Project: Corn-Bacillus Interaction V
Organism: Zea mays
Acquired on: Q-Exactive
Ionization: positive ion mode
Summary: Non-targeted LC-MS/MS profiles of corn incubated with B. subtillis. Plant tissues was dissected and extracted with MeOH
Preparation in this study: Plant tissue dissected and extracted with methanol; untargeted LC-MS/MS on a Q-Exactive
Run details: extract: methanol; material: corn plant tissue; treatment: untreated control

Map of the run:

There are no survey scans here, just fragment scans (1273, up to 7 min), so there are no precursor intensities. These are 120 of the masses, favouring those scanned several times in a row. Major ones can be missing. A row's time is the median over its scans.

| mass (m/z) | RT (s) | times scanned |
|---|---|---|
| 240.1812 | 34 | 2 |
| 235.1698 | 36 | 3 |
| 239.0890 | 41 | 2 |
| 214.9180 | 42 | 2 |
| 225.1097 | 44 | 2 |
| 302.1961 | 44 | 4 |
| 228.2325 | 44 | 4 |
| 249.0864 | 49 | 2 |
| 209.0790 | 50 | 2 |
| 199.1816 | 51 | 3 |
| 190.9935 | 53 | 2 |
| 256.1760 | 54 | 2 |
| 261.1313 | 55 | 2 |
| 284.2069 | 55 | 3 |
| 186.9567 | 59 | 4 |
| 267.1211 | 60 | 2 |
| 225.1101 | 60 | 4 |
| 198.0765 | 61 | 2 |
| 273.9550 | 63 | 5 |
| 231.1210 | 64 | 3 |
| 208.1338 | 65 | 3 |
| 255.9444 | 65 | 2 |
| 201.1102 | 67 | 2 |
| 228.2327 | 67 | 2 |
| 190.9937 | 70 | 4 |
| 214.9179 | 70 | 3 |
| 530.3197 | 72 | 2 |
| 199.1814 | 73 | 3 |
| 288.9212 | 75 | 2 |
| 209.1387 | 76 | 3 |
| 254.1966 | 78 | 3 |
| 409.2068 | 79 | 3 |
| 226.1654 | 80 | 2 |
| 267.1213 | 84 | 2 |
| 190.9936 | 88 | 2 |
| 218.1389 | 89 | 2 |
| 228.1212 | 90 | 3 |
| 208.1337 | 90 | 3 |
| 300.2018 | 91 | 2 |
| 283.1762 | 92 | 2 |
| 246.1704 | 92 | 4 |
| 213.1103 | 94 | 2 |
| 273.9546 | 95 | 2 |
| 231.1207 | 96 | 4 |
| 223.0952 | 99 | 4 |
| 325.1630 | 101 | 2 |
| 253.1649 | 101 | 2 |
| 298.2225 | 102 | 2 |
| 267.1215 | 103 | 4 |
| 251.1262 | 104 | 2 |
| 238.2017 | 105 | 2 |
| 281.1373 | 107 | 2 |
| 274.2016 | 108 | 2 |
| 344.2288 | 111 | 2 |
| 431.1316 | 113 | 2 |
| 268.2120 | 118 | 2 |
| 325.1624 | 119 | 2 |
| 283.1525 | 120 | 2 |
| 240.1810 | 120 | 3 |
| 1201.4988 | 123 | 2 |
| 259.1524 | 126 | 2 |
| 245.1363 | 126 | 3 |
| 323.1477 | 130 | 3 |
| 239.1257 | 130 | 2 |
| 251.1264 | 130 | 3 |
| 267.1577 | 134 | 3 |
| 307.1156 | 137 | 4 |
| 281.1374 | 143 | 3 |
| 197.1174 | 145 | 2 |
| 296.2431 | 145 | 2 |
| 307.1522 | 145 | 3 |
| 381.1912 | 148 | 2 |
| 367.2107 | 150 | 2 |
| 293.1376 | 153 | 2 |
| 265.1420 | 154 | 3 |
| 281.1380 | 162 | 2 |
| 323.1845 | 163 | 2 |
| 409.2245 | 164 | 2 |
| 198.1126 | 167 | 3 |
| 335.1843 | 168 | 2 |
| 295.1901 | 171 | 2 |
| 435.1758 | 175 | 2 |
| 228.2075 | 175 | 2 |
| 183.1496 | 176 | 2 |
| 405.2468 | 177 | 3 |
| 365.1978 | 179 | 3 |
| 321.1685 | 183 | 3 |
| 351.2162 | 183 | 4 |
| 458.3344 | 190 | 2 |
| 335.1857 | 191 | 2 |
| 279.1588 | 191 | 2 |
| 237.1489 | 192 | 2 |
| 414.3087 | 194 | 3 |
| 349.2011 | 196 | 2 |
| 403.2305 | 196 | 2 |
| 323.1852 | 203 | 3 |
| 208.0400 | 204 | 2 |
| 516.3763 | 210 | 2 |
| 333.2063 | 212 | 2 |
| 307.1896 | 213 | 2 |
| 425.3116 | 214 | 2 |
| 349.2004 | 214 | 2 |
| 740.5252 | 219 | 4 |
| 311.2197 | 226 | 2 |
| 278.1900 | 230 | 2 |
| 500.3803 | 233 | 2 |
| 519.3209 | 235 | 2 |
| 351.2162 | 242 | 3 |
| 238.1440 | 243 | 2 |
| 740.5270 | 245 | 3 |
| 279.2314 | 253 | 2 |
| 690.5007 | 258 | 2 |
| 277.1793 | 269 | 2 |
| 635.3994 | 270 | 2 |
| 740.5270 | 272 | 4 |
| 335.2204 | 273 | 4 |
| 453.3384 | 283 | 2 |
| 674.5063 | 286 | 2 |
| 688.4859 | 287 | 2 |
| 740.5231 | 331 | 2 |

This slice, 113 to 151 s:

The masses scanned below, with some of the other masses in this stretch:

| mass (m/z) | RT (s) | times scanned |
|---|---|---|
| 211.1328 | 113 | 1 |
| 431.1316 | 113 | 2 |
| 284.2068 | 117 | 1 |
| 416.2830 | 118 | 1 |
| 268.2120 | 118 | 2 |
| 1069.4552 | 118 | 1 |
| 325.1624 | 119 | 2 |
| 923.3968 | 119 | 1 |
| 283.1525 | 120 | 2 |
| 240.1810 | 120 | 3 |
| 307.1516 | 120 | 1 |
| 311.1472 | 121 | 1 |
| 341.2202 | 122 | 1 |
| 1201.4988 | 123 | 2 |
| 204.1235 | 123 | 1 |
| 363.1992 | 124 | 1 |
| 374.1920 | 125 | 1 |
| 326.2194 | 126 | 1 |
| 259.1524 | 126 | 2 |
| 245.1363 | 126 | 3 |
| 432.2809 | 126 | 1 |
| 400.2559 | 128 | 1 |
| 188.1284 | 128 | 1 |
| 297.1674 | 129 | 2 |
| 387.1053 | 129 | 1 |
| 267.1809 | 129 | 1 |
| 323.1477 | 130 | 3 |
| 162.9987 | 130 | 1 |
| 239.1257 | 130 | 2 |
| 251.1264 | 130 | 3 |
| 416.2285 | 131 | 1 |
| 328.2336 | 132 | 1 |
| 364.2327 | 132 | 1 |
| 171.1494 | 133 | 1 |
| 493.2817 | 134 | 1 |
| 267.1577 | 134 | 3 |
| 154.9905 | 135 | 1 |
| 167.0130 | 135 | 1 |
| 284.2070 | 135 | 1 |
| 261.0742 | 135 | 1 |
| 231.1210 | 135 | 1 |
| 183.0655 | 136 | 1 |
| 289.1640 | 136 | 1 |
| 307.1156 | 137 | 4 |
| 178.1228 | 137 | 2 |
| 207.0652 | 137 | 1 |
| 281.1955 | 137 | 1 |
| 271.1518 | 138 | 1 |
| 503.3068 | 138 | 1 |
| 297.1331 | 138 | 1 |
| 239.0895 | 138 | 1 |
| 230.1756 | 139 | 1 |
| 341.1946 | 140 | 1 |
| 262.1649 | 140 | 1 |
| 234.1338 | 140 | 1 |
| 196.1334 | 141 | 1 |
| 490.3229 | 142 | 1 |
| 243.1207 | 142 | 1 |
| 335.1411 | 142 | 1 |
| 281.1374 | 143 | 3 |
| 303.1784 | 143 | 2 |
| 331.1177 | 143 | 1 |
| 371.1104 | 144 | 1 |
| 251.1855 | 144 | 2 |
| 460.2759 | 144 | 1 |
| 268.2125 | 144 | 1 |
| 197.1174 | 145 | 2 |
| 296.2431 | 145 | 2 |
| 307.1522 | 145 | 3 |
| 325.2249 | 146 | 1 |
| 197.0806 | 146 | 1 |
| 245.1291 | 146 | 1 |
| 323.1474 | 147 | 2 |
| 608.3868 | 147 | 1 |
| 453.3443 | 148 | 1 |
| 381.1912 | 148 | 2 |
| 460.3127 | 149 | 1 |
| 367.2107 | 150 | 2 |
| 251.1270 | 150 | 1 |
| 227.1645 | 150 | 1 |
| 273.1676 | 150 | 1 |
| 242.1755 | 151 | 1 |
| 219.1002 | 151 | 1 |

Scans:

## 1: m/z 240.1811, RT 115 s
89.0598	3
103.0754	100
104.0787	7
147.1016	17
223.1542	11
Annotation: C10H22O5, seen as [M+NH4]+; assigned to Tetraglyme, COCCOCCOCCOCCOC. Confidence 0.97.
Ranked candidates for C10H22O5 [M+NH4]+: Tetraglyme, COCCOCCOCCOCCOC: 0.97 | not listed: 0.03
Peaks: 223.1542 C10H23O5+ (NH3 lost) | 147.1016 C7H15O3+ | 103.0754 C5H11O2+

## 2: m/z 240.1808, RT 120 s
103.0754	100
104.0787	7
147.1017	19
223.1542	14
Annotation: C10H22O5, seen as [M+NH4]+; assigned to Tetraglyme, COCCOCCOCCOCCOC. Confidence 0.97.
Ranked candidates for C10H22O5 [M+NH4]+: Tetraglyme, COCCOCCOCCOCCOC: 0.97 | not listed: 0.03
Peaks: 223.1542 C10H23O5+ (NH3 lost) | 147.1017 C7H15O3+ | 103.0754 C5H11O2+

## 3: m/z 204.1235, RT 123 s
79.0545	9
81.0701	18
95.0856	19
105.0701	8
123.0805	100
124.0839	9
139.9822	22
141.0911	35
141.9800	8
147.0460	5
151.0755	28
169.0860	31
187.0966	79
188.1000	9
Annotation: Ion C9H18NO4+, likely [M+NH4]+ of C9H14O4; structure open. Confidence 0.95.
Peaks: 187.0966 C9H15O4+ (NH3 lost) | 169.0860 C9H13O3+ (H2O + NH3 lost) | 151.0755 C9H11O2+ (2 H2O + NH3 lost) | 141.0911 C8H13O2+ (CH5NO2 lost) | 123.0805 C8H11O+ | 105.0701 C8H9+ | 95.0856 C7H11+ (C2H7NO4 lost) | 81.0701 C6H9+ (C3H9NO4 lost) | 79.0545 C6H7+

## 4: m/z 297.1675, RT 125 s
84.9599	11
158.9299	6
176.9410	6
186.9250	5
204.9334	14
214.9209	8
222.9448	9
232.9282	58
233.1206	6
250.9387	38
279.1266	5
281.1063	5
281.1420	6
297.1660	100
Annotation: Reads as inorganic or metal-containing ion. Confidence 0.80.

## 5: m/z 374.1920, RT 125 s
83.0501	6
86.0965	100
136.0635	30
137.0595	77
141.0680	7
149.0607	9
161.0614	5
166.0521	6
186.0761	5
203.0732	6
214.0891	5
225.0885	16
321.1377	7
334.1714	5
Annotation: By mass alone: 86.0965 C5H12N+, 83.0501 C5H7O+. Commonly read as 86.0965 (leucine or isoleucine immonium), though other structures fit.

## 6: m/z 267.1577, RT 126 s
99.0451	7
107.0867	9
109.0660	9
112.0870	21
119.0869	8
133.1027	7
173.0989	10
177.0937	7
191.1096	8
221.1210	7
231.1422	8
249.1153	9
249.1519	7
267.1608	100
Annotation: Best ion formula, uncertain: C15H23O4+.

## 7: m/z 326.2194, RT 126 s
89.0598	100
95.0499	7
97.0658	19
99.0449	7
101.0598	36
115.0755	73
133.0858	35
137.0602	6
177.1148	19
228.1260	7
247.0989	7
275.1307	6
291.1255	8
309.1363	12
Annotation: Candidate ion formulas, none certain: C14H32NO7+, score 0.09. By mass alone: 99.0449 C5H7O2+, 97.0658 C6H9O+, 95.0499 C6H7O+, 89.0598 C4H9O2+. Commonly read as 89.0598 (polyethylene glycol unit), though other structures fit.

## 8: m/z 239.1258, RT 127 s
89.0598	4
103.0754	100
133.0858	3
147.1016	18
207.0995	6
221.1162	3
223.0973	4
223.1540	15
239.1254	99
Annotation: Candidate ion formulas, none certain: C11H20NaO4+, score 0.10.

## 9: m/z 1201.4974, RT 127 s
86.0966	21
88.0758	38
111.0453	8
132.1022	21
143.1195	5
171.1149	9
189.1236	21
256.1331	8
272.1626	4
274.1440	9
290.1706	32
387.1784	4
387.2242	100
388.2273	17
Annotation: By mass alone: 111.0453 C6H7O2+, 88.0758 C4H10NO+, 86.0966 C5H12N+. Commonly read as 86.0966 (leucine or isoleucine immonium), though other structures fit.

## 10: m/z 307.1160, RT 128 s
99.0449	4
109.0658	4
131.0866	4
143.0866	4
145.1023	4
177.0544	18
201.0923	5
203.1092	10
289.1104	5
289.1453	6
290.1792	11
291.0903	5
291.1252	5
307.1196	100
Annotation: By mass alone: 145.1023 C11H13+, 143.0866 C11H11+, 131.0866 C10H11+, 109.0658 C7H9O+, 99.0449 C5H7O2+.

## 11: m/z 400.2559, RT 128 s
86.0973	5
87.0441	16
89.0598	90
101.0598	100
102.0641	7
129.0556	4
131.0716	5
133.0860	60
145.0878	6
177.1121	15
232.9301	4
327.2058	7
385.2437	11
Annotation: Ion C17H38NO9+, likely [M+NH4]+ of C17H34O9; structure open. Confidence 0.97.
Ranked candidates for C17H34O9 [M+NH4]+: OCCOCCOCCOCCOCCOCCOCCOCC1CO1: 0.08 | CCC(=O)OCCOCCOCCOCCOCCOCCOCCO (in silico): 0.06 | CCOC(=O)CCOCCOCCOCCOCCOCCOCCO: 0.04 | O=CCCOCCOCCOCCOCCOCCOCCOCCO (in silico): 0.04 | CC(=O)COCCOCCOCCOCCOCCOCCOCCO (in silico): 0.03 | not listed: 0.75
Peaks: 177.1121 C8H17O4+ | 133.0860 C6H13O3+ | 131.0716 C6H11O3+ | 101.0598 C5H9O2+ | 89.0598 C4H9O2+ | 87.0441 C4H7O2+

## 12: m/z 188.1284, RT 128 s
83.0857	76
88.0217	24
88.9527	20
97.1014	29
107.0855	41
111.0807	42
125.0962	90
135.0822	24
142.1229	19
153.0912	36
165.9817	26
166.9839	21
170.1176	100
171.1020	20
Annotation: Ion C9H18NO3+, likely [M+H]+ of C9H17NO3; structure open. Confidence 0.93.
Ranked candidates for C9H17NO3 [M+H]+: 9-amino-9-oxononanoic acid, NC(=O)CCCCCCCC(=O)O: 0.52 | 8-amino-7-oxononanoic acid, CC(N)C(=O)CCCCCC(=O)O: 0.07 | 8-amino-2-methyl-8-oxooctanoic acid, CC(CCCCCC(N)=O)C(=O)O: 0.05 | not listed: 0.36
Peaks: 171.1020 C9H15O3+ (NH3 lost) | 170.1176 C9H16NO2+ (H2O lost) | 153.0912 C9H13O2+ (H2O + NH3 lost) | 142.1229 C8H16NO+ (CH2O2 lost) | 125.0962 C8H13O+ (CH5NO2 lost) | 111.0807 C7H11O+ (C2H7NO2 lost) | 107.0855 C8H11+ | 97.1014 C7H13+ (C2H5NO3 lost) | 83.0857 C6H11+ (C3H7NO3 lost)

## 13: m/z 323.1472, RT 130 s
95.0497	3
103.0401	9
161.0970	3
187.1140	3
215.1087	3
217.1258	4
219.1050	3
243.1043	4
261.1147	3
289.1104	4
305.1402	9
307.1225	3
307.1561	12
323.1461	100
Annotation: Best ion formula, uncertain: C17H23O6+. The call may need more than this one scan.

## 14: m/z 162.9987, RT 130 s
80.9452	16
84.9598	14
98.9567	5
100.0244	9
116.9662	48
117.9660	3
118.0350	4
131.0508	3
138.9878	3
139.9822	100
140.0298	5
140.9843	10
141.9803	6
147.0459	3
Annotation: Reads as inorganic or metal-containing ion. Confidence 0.80.

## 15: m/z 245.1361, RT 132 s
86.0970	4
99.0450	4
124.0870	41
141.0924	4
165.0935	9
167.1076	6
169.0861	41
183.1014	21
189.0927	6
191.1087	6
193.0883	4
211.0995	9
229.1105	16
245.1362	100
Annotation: Best ion formula, uncertain: C10H22NaO5+.

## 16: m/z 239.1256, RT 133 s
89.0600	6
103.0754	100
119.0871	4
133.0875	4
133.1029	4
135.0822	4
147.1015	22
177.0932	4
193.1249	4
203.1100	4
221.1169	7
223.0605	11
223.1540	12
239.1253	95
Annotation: Best ion formula, uncertain: C11H20NaO4+. The call may need more than this one scan. Confidence 0.71.
Peaks: 239.1253 C11H20NaO4+ (precursor) | 147.1015 C7H15O3+ (C4H5NaO lost) | 103.0754 C5H11O2+ (C6H9NaO2 lost) | 89.0600 C4H9O2+ (C7H11NaO2 lost)

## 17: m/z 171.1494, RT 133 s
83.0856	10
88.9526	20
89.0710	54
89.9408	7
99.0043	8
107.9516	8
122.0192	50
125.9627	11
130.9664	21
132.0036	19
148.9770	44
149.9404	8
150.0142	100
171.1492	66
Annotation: Best ion formula, uncertain: C9H19N2O+. The call may need more than this one scan. Some main peaks are unassigned, so the spectrum may be mixed.

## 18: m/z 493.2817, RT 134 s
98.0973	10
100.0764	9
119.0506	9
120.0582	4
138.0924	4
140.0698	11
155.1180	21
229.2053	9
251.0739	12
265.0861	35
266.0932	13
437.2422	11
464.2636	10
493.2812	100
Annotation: [M+H]+ of C28H36N4O4; a weak lead is O=C1C2c3cc(ccc3OC2c2ccc(O)cc2)C2CC(O)=NCCCN1CCCCNCCCN2 or something close to it. Confidence 0.51.
Ranked candidates for C28H36N4O4 [M+H]+: O=C1C2c3cc(ccc3OC2c2ccc(O)cc2)C2CC(O)=NCCCN1CCCCNCCCN2: 0.35 | O=C1CC2NCCCNCCCCN(CCCN1)C(=O)C=Cc1ccc(O)c(c1)Oc1ccc2cc1: 0.12 | O=C1CC2NCCCNCCCCN(CCCN1)C(=O)C1c3c(cccc32)OC1c1ccc(O)cc1: 0.11 | O=C1CC2NCCCCNCCCN(CCCN1)C(=O)C1c3cc2ccc3OC1c1ccc(O)cc1: 0.06 | not listed: 0.36
Peaks: 493.2812 C28H37N4O4+ (precursor) | 437.2422 C26H33N2O4+ (C2H4N2 lost) | 266.0932 C15H12N3O2+ | 265.0861 C17H13O3+ | 155.1180 C8H15N2O+ | 140.0698 C7H10NO2+ | 138.0924 C8H12NO+ | 100.0764 C5H10NO+ | 98.0973 C6H12N+

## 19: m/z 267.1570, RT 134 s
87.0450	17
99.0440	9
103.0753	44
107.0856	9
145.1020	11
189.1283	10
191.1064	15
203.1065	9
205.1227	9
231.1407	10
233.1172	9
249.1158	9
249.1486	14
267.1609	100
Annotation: Best ion formula, uncertain: C15H23O4+. A better scan would help confirm this. Confidence 0.70.
Peaks: 267.1609 C15H23O4+ (precursor) | 249.1486 C15H21O3+ (H2O lost) | 233.1172 C14H17O3+ | 205.1227 C13H17O2+ (C2H6O2 lost) | 203.1065 C13H15O2+ | 191.1064 C12H15O2+ (C3H8O2 lost) | 189.1283 C13H17O+ (C2H6O3 lost) | 145.1020 C11H13+ (C4H10O4 lost) | 107.0856 C8H11+ (C7H12O4 lost) | 103.0753 C5H11O2+ (C10H12O2 lost) | 99.0440 C5H7O2+ (C10H16O2 lost) | 87.0450 C4H7O2+ (C11H16O2 lost)

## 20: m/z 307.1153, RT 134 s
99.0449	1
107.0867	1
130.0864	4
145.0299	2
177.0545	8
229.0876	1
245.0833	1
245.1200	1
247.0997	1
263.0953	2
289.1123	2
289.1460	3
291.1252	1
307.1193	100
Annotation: By mass alone: 107.0867 C8H11+, 99.0449 C5H7O2+.

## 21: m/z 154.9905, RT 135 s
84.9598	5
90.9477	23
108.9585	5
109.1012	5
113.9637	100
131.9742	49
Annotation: Likely iron adduct ion: FeC4H7N2O+. Confidence 0.92.

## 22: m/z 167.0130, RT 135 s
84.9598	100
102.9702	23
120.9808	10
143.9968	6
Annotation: Reads as inorganic or metal-containing ion. Confidence 0.80.

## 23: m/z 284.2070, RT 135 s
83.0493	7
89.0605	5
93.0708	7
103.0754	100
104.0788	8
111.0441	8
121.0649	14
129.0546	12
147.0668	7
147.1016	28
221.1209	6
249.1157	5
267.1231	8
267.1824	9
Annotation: Likely 2,5,8,11,14,17-Hexaoxaoctadecane, COCCOCCOCCOCCOCCOC (C12H26O6, [M+NH4]+). Confidence 0.74.
Ranked candidates for C12H26O6 [M+NH4]+: 2,5,8,11,14,17-Hexaoxaoctadecane, COCCOCCOCCOCCOCCOC: 0.74 | not listed: 0.26
Peaks: 267.1824 C12H27O6+ (NH3 lost) | 147.1016 C7H15O3+ | 129.0546 C6H9O3+ | 121.0649 C8H9O+ | 111.0441 C6H7O2+ | 103.0754 C5H11O2+ | 93.0708 C7H9+ | 89.0605 C4H9O2+ | 83.0493 C5H7O+

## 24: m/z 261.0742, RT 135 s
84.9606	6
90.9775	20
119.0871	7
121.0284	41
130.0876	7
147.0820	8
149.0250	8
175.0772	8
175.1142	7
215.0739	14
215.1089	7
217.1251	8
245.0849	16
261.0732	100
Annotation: By mass alone: 130.0876 C6H12NO2+.

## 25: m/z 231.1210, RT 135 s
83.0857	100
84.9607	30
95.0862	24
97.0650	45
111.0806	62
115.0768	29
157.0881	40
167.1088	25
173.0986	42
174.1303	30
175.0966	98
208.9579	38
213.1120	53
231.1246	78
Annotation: Ion formula C11H19O5+; adduct and structure open. A better scan would help confirm this. Confidence 0.97.
Ranked candidates for C11H18O5 [M+H]+: 8-(oxiran-2-ylmethoxy)-8-oxooctanoic acid, O=C(O)CCCCCCC(=O)OCC1CO1: 0.22 | O=C1CCCCCCC(=O)OC(CO)CO1 (in silico): 0.03 | not listed: 0.75
Peaks: 231.1246 C11H19O5+ (precursor) | 213.1120 C11H17O4+ (H2O lost) | 175.0966 C8H15O4+ (C3H4O lost) | 111.0806 C7H11O+ (C4H8O4 lost) | 97.0650 C6H9O+ (C5H10O4 lost) | 95.0862 C7H11+ (C4H8O5 lost) | 83.0857 C6H11+ (C5H8O5 lost)

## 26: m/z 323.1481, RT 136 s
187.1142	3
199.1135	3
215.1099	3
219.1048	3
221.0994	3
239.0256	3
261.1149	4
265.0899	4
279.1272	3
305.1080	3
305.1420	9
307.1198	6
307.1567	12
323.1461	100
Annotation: Best ion formula, uncertain: C15H24NaO6+. A better scan would help confirm this.

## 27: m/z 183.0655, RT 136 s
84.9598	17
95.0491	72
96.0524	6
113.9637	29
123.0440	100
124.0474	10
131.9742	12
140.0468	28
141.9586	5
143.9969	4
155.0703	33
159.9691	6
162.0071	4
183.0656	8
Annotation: Putatively Syringaldehyde (C9H10O4, [M+H]+): COc1cc(C=O)cc(OC)c1O.
Peaks: 183.0656 C9H11O4+ (precursor) | 155.0703 C8H11O3+ (CO lost) | 123.0440 C7H7O2+ (C2H4O2 lost) | 95.0491 C6H7O+ (C3H4O3 lost)

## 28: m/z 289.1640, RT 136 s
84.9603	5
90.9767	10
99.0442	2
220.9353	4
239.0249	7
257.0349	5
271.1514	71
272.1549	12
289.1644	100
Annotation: Appears at about the same time as scan 23, and the two masses fit one molecule, C12H26O6, as [M+NH4]+ there and [M+Na]+ here. Without that clue: Best ion formula, uncertain: C14H25O6+. The call may need more than this one scan.

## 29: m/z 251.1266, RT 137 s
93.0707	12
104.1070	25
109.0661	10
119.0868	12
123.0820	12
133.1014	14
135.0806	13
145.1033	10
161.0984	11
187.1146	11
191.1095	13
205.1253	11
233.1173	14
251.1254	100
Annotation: By mass alone: 133.1014 C10H13+, 109.0661 C7H9O+, 104.1070 C5H14NO+, 93.0707 C7H9+. Commonly read as 104.1070 (choline), though other structures fit.

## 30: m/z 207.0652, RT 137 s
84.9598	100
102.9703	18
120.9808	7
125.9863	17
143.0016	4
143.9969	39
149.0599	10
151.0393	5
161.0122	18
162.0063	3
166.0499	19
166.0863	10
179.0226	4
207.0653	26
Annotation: Likely calcium adduct ion: CaC5H15N2O4+. Confidence 0.87.

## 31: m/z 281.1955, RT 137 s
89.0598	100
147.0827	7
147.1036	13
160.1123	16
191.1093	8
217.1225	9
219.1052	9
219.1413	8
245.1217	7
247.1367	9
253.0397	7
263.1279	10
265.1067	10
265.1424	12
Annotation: Best ion formula, uncertain: C13H29O6+. Confidence 0.63.
Peaks: 89.0598 C4H9O2+ (C9H20O4 lost)

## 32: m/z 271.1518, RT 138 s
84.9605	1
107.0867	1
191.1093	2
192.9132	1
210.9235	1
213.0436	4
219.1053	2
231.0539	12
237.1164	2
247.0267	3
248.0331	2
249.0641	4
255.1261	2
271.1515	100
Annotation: Best ion formula, uncertain: C12H24NaO5+. Another ion of the same compound would help confirm this.

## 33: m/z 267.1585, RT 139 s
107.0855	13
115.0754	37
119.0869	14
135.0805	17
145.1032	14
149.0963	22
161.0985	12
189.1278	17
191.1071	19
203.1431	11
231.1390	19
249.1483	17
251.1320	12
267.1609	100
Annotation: Best ion formula, uncertain: C15H23O4+. A better scan would help confirm this. Confidence 0.87.
Peaks: 267.1609 C15H23O4+ (precursor) | 249.1483 C15H21O3+ (H2O lost) | 231.1390 C15H19O2+ (2 H2O lost) | 203.1431 C14H19O+ (CH2O2 + H2O lost) | 191.1071 C12H15O2+ (C3H8O2 lost) | 189.1278 C13H17O+ (C2H6O3 lost) | 149.0963 C10H13O+ (C5H10O3 lost) | 135.0805 C9H11O+ (C6H12O3 lost) | 119.0869 C9H11+ (C6H12O4 lost) | 115.0754 C6H11O2+ (C9H12O2 lost) | 107.0855 C8H11+ (C7H12O4 lost)

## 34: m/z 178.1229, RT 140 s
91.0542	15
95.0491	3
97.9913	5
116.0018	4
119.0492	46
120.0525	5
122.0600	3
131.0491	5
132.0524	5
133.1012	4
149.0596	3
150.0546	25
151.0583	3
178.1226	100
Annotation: Ion formula C11H16NO+; adduct and structure open. Confidence 0.96.
Peaks: 178.1226 C11H16NO+ (precursor) | 133.1012 C10H13+ (CH3NO lost) | 122.0600 C7H8NO+ (C4H8 lost) | 119.0492 C8H7O+ (C3H9N lost) | 95.0491 C6H7O+ (C5H9N lost) | 91.0542 C7H7+ (C4H9NO lost)

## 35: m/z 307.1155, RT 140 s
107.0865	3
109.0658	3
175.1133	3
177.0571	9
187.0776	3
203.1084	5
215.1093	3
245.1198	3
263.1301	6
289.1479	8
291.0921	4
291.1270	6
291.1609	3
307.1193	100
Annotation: By mass alone: 109.0658 C7H9O+, 107.0865 C8H11+.

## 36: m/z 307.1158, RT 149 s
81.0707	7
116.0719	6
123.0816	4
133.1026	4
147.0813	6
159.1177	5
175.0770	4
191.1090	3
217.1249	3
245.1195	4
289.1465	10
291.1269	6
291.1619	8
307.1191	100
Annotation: By mass alone: 123.0816 C8H11O+, 116.0719 C5H10NO2+, 81.0707 C6H9+.

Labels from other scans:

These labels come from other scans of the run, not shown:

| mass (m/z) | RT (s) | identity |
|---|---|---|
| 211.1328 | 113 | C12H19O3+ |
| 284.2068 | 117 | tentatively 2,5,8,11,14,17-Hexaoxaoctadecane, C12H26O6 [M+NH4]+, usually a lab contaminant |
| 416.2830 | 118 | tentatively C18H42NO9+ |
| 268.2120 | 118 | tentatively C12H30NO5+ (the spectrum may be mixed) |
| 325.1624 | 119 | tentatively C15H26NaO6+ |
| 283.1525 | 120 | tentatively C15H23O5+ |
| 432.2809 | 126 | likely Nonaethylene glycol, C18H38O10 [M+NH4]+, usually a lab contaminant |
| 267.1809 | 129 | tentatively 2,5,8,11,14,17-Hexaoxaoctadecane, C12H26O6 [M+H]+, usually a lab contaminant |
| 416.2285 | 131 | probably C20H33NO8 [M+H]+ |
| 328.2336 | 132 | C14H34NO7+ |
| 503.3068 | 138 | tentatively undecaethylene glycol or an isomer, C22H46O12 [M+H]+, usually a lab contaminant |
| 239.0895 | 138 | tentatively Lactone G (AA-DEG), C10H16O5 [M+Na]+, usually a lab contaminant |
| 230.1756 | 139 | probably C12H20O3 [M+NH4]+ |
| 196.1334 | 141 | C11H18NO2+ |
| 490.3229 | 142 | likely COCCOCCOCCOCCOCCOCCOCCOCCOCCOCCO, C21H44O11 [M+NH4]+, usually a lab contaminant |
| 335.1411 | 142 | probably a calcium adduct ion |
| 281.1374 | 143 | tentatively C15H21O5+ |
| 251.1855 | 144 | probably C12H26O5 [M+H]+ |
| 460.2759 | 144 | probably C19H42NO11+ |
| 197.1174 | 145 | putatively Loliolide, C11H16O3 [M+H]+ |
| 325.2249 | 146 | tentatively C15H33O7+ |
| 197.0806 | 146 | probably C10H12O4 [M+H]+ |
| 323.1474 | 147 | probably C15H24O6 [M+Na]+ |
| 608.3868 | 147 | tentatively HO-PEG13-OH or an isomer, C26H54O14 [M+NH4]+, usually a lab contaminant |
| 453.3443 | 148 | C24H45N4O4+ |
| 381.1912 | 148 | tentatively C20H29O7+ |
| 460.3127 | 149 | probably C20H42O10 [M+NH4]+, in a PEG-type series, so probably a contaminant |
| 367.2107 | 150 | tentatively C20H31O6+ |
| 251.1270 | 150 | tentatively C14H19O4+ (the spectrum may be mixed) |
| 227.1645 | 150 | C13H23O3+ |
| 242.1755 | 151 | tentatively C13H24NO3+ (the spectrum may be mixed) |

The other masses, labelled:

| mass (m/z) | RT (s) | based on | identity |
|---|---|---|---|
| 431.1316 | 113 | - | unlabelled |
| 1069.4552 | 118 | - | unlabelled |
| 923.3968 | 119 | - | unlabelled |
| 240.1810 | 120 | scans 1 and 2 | Tetraglyme, C10H22O5 [M+NH4]+, usually a lab contaminant |
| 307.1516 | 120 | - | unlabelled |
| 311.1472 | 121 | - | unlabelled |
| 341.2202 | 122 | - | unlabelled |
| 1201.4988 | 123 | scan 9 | unlabelled |
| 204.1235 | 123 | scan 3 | probably C9H14O4 [M+NH4]+ |
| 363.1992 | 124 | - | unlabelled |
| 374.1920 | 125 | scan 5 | unlabelled |
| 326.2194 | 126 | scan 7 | unlabelled |
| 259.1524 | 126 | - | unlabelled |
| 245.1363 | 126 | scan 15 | tentatively C10H22NaO5+ |
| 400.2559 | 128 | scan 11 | probably C17H34O9 [M+NH4]+ |
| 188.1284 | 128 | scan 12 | probably C9H17NO3 [M+H]+ |
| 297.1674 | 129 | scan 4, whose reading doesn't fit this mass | unlabelled |
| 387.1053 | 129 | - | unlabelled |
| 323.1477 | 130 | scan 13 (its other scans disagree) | tentatively C17H23O6+ |
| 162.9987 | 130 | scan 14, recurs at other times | probably an inorganic or metal-containing ion (perhaps background, or a peak's tail) |
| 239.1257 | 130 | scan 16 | tentatively C11H20NaO4+ |
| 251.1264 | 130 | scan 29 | unlabelled |
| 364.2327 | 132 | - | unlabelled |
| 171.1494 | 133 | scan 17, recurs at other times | tentatively C9H19N2O+ (the spectrum may be mixed) (perhaps background, or a peak's tail) |
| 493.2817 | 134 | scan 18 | tentatively O=C1C2c3cc(ccc3OC2c2ccc(O)cc2)C2CC(O)=NCCCN1CCCCNCCCN2 or an isomer, C28H36N4O4 [M+H]+ |
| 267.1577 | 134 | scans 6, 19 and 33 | tentatively C15H23O4+ |
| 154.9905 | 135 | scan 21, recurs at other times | probably an iron adduct ion (perhaps background, or a peak's tail) |
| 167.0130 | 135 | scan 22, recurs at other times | probably an inorganic or metal-containing ion (perhaps background, or a peak's tail) |
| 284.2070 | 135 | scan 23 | likely 2,5,8,11,14,17-Hexaoxaoctadecane, C12H26O6 [M+NH4]+, usually a lab contaminant |
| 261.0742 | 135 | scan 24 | unlabelled |
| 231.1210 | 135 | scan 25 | probably C11H19O5+ |
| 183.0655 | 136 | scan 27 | putatively Syringaldehyde, C9H10O4 [M+H]+ |
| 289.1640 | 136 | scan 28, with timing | tentatively C14H25O6+, though it may just be [M+Na]+ of the molecule that gives 284.2070 (likely 2,5,8,11,14,17-Hexaoxaoctadecane), usually a lab contaminant |
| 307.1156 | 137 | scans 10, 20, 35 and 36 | unlabelled |
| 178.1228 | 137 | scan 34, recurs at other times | C11H16NO+ (perhaps background, or a peak's tail) |
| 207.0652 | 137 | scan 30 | probably a calcium adduct ion |
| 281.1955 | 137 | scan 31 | tentatively C13H29O6+ |
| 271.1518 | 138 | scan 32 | tentatively C12H24NaO5+ |
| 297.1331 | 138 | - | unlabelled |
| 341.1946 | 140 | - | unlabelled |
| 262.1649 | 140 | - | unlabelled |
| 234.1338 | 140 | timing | probably [M+NH4]+ of the molecule that gives 239.0895 (tentatively Lactone G (AA-DEG)), usually a lab contaminant |
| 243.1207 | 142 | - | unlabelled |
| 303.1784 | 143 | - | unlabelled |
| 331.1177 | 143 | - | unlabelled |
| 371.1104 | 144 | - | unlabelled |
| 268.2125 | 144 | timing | probably [M+NH4]+ of the molecule that gives 251.1855 (C12H26O5) |
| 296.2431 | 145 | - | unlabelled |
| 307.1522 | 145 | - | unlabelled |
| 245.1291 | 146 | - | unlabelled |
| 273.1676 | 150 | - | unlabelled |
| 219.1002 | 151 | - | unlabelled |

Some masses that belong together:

- At 138 s, 2 masses probably come from one molecule, tentatively Lactone G (AA-DEG) (C10H16O5), usually a lab contaminant: 239.0895 [M+Na]+ and 234.1338 [M+NH4]+.
- At 144 s, 2 masses probably come from one molecule, C12H26O5: 251.1855 [M+H]+ and 268.2125 [M+NH4]+.